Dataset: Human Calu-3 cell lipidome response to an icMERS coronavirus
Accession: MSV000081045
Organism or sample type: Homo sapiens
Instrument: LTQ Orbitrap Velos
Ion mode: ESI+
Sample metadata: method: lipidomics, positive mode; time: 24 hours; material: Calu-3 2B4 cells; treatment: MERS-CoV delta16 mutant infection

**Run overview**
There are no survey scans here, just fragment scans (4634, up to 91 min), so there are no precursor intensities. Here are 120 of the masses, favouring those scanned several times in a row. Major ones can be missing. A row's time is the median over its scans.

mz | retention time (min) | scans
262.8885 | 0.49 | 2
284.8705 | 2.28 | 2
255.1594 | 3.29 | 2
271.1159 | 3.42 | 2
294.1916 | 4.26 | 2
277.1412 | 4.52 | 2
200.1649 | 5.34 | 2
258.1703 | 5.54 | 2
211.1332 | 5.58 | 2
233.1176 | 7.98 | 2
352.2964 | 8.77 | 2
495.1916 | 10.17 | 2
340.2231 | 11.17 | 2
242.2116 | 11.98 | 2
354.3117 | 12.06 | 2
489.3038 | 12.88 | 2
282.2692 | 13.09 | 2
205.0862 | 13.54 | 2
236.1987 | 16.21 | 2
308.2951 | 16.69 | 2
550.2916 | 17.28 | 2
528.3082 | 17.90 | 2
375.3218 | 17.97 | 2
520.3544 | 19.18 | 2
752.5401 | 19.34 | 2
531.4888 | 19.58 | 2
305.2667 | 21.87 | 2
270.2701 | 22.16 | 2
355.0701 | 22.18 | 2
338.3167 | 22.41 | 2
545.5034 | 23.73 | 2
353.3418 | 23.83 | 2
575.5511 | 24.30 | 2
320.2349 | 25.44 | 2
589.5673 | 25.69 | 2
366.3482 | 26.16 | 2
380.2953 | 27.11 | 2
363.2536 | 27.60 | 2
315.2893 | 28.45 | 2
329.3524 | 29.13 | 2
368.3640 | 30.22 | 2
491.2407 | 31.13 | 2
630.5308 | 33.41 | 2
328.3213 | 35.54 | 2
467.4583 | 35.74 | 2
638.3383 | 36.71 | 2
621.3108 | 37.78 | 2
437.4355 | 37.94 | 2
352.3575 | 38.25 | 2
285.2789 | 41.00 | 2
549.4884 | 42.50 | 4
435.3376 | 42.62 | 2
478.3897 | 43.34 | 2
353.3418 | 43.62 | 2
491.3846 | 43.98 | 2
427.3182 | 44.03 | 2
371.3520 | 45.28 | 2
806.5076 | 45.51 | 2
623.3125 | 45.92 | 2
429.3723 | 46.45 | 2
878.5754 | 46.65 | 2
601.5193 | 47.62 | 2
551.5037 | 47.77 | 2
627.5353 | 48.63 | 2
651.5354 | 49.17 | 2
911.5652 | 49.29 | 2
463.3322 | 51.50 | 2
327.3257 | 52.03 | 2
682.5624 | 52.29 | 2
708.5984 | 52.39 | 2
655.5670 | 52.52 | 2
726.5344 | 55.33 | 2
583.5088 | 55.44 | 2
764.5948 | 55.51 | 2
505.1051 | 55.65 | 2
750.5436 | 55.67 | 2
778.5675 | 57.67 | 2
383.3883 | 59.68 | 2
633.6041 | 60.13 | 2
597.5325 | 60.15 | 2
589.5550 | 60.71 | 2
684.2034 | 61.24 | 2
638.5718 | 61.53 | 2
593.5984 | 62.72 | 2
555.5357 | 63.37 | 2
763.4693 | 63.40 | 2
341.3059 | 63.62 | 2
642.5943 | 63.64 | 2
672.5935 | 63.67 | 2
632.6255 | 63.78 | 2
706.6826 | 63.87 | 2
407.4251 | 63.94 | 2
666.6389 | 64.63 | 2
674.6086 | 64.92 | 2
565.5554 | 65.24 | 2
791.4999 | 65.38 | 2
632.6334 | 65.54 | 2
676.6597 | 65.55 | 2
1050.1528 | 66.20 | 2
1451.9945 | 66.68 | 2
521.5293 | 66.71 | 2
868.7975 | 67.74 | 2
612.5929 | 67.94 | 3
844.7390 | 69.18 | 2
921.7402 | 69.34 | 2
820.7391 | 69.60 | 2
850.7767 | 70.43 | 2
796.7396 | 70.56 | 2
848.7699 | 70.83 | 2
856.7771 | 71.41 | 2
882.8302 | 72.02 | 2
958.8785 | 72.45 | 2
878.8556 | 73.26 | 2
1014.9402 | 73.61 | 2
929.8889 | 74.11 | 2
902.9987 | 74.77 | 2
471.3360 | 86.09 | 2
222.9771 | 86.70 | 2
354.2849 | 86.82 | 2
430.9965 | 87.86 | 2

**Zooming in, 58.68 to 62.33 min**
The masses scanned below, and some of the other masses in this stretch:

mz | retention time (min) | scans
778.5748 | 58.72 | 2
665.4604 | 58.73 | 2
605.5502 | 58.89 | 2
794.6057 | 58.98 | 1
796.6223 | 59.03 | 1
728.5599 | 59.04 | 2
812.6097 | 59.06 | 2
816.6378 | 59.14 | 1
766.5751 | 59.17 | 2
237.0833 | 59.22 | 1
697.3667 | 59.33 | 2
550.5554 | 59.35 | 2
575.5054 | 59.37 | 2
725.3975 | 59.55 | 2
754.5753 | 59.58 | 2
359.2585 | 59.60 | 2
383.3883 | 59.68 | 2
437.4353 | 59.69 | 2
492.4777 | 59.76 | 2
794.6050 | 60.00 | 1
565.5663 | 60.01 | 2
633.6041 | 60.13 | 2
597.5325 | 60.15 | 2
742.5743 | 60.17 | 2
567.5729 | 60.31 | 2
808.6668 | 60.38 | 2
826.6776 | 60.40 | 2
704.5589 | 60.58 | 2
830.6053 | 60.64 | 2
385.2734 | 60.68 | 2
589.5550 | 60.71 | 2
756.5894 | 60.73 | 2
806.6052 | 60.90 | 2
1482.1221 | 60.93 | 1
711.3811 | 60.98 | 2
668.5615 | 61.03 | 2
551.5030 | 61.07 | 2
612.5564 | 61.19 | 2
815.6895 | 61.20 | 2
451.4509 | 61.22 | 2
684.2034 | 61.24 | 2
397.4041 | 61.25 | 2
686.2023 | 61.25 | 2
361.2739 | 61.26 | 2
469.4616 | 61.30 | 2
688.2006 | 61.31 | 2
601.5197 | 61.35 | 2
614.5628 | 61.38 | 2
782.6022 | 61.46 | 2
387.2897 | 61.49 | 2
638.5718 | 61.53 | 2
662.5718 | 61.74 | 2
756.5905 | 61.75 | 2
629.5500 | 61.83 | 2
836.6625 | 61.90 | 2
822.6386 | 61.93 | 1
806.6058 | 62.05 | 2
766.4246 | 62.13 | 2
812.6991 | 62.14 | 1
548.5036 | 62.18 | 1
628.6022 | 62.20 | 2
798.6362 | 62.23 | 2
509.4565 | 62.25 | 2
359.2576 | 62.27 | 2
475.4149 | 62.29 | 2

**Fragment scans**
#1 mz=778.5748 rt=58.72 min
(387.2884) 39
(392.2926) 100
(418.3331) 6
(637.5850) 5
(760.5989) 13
Ion formula C45H81NO7P+; adduct and structure open. Estimated probability 0.97. Likely class: Glycerophospholipids.
Peak assignments: 387.2884: C25H39O3+; 392.2926: C20H43NO4P+; 418.3331: C26H44NO3+

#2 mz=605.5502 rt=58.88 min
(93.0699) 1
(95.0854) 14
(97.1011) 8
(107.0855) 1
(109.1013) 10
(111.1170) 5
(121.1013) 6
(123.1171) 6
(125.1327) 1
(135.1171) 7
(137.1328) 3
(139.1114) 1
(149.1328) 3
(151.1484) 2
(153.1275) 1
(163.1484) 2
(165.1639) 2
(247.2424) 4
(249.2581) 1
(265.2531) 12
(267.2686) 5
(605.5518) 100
Ion formula C39H73O4+; adduct and structure open. Estimated probability 1.00.
Peak assignments: 93.0699: C7H9+; 95.0854: C7H11+; 97.1011: C7H13+; 107.0855: C8H11+; 109.1013: C8H13+; 111.1170: C8H15+; 121.1013: C9H13+; 123.1171: C9H15+; 125.1327: C9H17+; 135.1171: C10H15+; 137.1328: C10H17+; 149.1328: C11H17+; 151.1484: C11H19+; 153.1275: C10H17O+; 163.1484: C12H19+; 165.1639: C12H21+; 247.2424: C18H31+; 249.2581: C18H33+; 265.2531: C18H33O+; 267.2686: C18H35O+; 605.5518: C39H73O4+ precursor

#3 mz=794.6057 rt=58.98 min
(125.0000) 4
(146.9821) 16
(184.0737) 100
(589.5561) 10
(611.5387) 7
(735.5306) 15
Probably PC O-38:5, C46H84NO7P, as [M+H]+. A better scan would help confirm this. Estimated probability 0.83.
Peak assignments: 184.0737: C5H15NO4P+; 589.5561: C39H73O3+; 611.5387: C41H71O3+ loss of C5H14NO4P; 735.5306: C43H76O7P+ loss of C3H9N

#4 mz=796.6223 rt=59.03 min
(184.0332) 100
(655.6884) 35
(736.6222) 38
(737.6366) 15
Ion formula probably C46H87NO7P+. A better scan would help confirm this. Some main peaks are unassigned, so the spectrum may be mixed.

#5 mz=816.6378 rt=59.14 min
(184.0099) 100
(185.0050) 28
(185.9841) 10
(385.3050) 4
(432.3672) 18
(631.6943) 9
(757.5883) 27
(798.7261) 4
Ion formula probably C46H89NO8P+. What was isolated is the M+2 isotope of that ion.

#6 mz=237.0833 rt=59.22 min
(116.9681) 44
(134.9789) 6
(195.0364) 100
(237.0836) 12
Likely inorganic or metal-containing ion. Estimated probability 0.93.

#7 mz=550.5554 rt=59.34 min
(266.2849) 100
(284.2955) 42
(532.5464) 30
Level 3: related to Cer 36:0;O2, with -H2O (-18.0106 Da). That gives C36H72NO2+. Reads as water lost: an anhydro form, or an in-source dehydration ion of the same compound. Treat the relationship as a lead only.
Peak assignments: 266.2849: C18H36N+; 284.2955: C18H38NO+; 532.5464: C36H70NO+ loss of H2O

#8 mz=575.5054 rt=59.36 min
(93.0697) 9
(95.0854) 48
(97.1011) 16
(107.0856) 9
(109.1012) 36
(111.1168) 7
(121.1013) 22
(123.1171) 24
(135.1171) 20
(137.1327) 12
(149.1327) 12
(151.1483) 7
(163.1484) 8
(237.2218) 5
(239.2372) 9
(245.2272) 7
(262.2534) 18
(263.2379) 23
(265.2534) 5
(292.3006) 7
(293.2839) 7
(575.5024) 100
Likely formula C37H68O5 ([M+H-H2O]+, ion C37H67O4+). Estimated probability 0.94.
Peak assignments: 93.0697: C7H9+; 95.0854: C7H11+; 97.1011: C7H13+; 107.0856: C8H11+; 109.1012: C8H13+; 111.1168: C8H15+; 121.1013: C9H13+; 123.1171: C9H15+; 135.1171: C10H15+; 137.1327: C10H17+; 149.1327: C11H17+; 151.1483: C11H19+; 163.1484: C12H19+; 237.2218: C16H29O+; 239.2372: C16H31O+; 245.2272: C18H29+; 263.2379: C18H31O+; 265.2534: C18H33O+; 293.2839: C20H37O+; 575.5024: C37H67O4+ precursor

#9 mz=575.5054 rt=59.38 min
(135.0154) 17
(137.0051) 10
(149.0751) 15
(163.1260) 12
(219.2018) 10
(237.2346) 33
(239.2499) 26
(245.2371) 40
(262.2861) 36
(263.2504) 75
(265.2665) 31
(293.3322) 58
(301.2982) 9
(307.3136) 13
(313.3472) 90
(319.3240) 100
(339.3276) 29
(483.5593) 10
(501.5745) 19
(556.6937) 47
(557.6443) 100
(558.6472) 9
Ion formula C37H67O4+; adduct and structure open. A better scan would help confirm this. Some main peaks are unassigned, so the spectrum may be mixed.

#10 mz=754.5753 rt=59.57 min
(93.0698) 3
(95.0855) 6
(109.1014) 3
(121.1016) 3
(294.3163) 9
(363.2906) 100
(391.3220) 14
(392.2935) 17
Ion formula C43H81NO7P+; adduct and structure open. Estimated probability 1.00.
Peak assignments: 95.0855: C7H11+; 294.3163: C20H40N+; 363.2906: C23H39O3+; 391.3220: C25H43O3+; 392.2935: C20H43NO4P+

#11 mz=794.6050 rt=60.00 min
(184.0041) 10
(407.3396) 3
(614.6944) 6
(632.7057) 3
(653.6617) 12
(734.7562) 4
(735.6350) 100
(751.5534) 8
Ion formula C44H86NNaO7P+; adduct and structure open. A better scan would help confirm this.

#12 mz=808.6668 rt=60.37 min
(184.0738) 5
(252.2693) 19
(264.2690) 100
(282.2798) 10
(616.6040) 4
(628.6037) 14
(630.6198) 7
Lipid: HexCer 18:1;O2/24:2 (C48H89NO8, [M+H]+). Double-bond positions are not determined.
Peak assignments: 252.2693: C17H34N+; 264.2690: C18H34N+; 282.2798: C18H36NO+; 616.6040: C41H78NO2+ loss of C7H12O6; 628.6037: C42H78NO2+ loss of C6H12O6; 630.6198: C42H80NO2+ loss of C6H10O6

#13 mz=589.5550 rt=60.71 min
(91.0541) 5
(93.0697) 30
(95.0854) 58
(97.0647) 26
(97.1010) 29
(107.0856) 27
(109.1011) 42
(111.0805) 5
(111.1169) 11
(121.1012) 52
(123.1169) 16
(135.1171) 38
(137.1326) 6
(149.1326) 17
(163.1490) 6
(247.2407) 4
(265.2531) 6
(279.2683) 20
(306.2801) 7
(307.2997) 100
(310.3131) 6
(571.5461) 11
Ion formula C39H73O3+; adduct and structure open. Estimated probability 0.99.
Peak assignments: 91.0541: C7H7+; 93.0697: C7H9+; 95.0854: C7H11+; 97.0647: C6H9O+; 97.1010: C7H13+; 107.0856: C8H11+; 109.1011: C8H13+; 111.0805: C7H11O+; 111.1169: C8H15+; 121.1012: C9H13+; 123.1169: C9H15+; 135.1171: C10H15+; 137.1326: C10H17+; 149.1326: C11H17+; 163.1490: C12H19+; 265.2531: C18H33O+; 279.2683: C19H35O+; 307.2997: C21H39O+; 571.5461: C39H71O2+ loss of H2O

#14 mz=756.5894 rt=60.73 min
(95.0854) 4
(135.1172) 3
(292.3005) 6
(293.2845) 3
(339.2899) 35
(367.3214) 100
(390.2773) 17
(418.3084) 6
Ion formula C43H83NO7P+; adduct and structure open. Estimated probability 0.99.
Peak assignments: 292.3005: C20H38N+; 339.2899: C21H39O3+; 367.3214: C23H43O3+; 390.2773: C20H41NO4P+; 418.3084: C22H45NO4P+

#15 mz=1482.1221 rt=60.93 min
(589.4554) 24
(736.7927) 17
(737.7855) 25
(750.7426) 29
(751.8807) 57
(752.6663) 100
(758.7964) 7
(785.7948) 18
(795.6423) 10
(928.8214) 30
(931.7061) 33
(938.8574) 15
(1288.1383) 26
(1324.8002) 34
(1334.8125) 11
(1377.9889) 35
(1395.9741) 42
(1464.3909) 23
Ion formula probably C82H160N2NaO14P2+. This ion alone may not settle the call.

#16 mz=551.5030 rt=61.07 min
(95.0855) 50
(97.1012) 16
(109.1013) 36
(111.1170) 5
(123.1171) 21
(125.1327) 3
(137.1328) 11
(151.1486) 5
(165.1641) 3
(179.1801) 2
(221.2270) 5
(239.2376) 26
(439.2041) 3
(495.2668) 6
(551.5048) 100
Ion formula C35H67O4+; adduct and structure open. Estimated probability 1.00. Likely class: Glycerolipids.
Peak assignments: 95.0855: C7H11+; 97.1012: C7H13+; 109.1013: C8H13+; 111.1170: C8H15+; 123.1171: C9H15+; 125.1327: C9H17+; 137.1328: C10H17+; 151.1486: C11H19+; 165.1641: C12H21+; 221.2270: C16H29+; 239.2376: C16H31O+; 551.5048: C35H67O4+ precursor

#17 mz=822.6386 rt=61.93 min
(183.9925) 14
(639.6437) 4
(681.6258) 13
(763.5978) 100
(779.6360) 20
Ion formula probably C48H89NO7P+.

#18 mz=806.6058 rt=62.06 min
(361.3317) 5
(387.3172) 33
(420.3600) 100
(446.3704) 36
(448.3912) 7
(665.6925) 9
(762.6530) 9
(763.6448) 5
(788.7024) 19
Ion formula C47H85NO7P+; adduct and structure open. A better scan would help confirm this. Estimated probability 0.97.
Peak assignments: 361.3317: C21H45O4+; 420.3600: C23H51NO3P+; 448.3912: C25H55NO3P+

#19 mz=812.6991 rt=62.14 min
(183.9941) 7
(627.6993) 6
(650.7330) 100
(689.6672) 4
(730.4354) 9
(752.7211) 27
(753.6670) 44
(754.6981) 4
Ion formula probably C48H94NO8+. A better scan would help confirm this.

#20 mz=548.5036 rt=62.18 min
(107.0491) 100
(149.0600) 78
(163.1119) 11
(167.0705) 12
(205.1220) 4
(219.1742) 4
Likely Irganox 1076, CCCCCCCCCCCCCCCCCCOC(=O)CCc1cc(C(C)(C)C)c(O)c(C(C)(C)C)c1 or a close isomer (C35H62O3, [M+NH4]+). Estimated probability 0.81.
Peak assignments: 107.0491: C7H7O+; 149.0600: C9H9O2+; 163.1119: C11H15O+; 167.0705: C9H11O3+; 219.1742: C15H23O+

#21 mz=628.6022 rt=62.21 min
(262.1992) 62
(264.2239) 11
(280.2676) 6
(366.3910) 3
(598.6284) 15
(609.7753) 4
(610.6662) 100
Ion formula C42H78NO2+; adduct and structure open. A better scan would help confirm this. Some main peaks are unassigned, so the spectrum may be mixed.

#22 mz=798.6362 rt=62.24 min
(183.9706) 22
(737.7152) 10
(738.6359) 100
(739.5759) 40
Ion formula probably C46H89NO7P+. A better scan would help confirm this.

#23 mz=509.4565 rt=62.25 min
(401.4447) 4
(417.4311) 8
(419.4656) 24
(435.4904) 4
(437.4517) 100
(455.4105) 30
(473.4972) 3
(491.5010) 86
Ion formula probably C32H61O4+. A better scan would help confirm this. Some main peaks are unassigned, so the spectrum may be mixed.

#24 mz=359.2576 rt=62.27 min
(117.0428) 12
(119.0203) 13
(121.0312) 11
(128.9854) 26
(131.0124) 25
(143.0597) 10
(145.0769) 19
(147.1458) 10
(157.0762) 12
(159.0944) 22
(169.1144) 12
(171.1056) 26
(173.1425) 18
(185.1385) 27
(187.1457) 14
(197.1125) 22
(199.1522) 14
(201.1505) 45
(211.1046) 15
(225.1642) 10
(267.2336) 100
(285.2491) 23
Ion formula probably C23H35O3+. Some main peaks are unassigned, so the spectrum may be mixed.

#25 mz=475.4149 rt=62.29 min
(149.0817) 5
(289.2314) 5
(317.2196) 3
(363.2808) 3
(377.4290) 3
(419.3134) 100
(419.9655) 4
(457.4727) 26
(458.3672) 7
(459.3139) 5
Ion formula probably C31H55O3+. A better scan would help confirm this. Some main peaks are unassigned, so the spectrum may be mixed.

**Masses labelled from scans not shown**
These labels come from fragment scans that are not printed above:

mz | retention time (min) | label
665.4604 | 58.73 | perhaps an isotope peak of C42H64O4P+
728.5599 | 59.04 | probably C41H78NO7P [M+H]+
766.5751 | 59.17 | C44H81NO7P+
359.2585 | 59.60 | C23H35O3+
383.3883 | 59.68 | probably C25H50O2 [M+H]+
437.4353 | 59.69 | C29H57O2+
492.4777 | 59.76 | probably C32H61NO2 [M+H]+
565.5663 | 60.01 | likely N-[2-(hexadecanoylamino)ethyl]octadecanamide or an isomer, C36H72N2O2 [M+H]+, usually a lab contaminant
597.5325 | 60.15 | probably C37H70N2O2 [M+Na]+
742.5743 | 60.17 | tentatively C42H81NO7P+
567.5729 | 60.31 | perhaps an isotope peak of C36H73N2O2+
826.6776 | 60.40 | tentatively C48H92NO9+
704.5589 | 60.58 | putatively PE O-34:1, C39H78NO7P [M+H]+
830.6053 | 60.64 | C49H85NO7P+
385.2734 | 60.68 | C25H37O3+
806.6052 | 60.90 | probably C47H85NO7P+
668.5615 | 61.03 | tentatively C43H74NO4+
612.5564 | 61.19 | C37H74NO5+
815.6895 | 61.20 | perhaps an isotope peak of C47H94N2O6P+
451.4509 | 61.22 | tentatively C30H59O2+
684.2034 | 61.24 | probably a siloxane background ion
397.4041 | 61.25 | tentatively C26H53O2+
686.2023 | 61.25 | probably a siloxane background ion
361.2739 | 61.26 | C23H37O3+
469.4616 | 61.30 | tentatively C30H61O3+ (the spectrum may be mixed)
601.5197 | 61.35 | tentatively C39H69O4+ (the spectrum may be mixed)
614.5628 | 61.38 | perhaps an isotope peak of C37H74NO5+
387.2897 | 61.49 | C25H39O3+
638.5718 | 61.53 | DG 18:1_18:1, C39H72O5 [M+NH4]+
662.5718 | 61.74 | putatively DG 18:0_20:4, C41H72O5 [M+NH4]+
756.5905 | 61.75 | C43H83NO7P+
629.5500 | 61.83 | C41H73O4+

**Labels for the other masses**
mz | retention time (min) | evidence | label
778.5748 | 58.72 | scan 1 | C45H81NO7P+
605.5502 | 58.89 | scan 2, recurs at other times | C39H73O4+ (perhaps background, or a peak's tail)
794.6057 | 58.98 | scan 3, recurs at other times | likely PC O-38:5, C46H84NO7P [M+H]+ (perhaps background, or a peak's tail)
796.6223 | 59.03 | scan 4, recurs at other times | tentatively C46H87NO7P+ (the spectrum may be mixed) (perhaps background, or a peak's tail)
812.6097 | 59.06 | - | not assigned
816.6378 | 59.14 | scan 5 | perhaps an isotope peak of C46H89NO8P+
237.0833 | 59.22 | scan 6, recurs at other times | probably an inorganic or metal-containing ion (perhaps background, or a peak's tail)
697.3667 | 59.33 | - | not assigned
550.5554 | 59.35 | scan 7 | C36H72NO2+
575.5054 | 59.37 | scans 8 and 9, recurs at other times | probably C37H68O5 [M+H-H2O]+ (perhaps background, or a peak's tail)
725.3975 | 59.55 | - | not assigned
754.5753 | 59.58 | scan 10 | C43H81NO7P+
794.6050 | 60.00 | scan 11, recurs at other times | probably C44H86NNaO7P+ (perhaps background, or a peak's tail)
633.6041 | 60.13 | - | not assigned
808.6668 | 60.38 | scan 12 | HexCer 18:1;O2/24:2, C48H89NO8 [M+H]+
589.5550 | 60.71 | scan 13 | C39H73O3+
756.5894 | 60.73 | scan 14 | C43H83NO7P+
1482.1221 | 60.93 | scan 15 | tentatively C82H160N2NaO14P2+
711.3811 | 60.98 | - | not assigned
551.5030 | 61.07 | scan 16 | C35H67O4+
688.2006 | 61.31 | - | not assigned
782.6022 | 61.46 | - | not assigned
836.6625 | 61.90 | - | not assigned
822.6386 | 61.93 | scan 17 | tentatively C48H89NO7P+
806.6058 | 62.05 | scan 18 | probably C47H85NO7P+
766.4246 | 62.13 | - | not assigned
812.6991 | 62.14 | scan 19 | tentatively C48H94NO8+
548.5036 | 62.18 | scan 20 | likely Irganox 1076 or an isomer, C35H62O3 [M+NH4]+, usually a lab contaminant
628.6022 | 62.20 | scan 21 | probably C42H78NO2+ (the spectrum may be mixed)
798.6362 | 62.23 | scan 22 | tentatively C46H89NO7P+
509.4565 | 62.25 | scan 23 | tentatively C32H61O4+ (the spectrum may be mixed)
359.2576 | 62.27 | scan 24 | tentatively C23H35O3+ (the spectrum may be mixed)
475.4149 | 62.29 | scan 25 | tentatively C31H55O3+ (the spectrum may be mixed)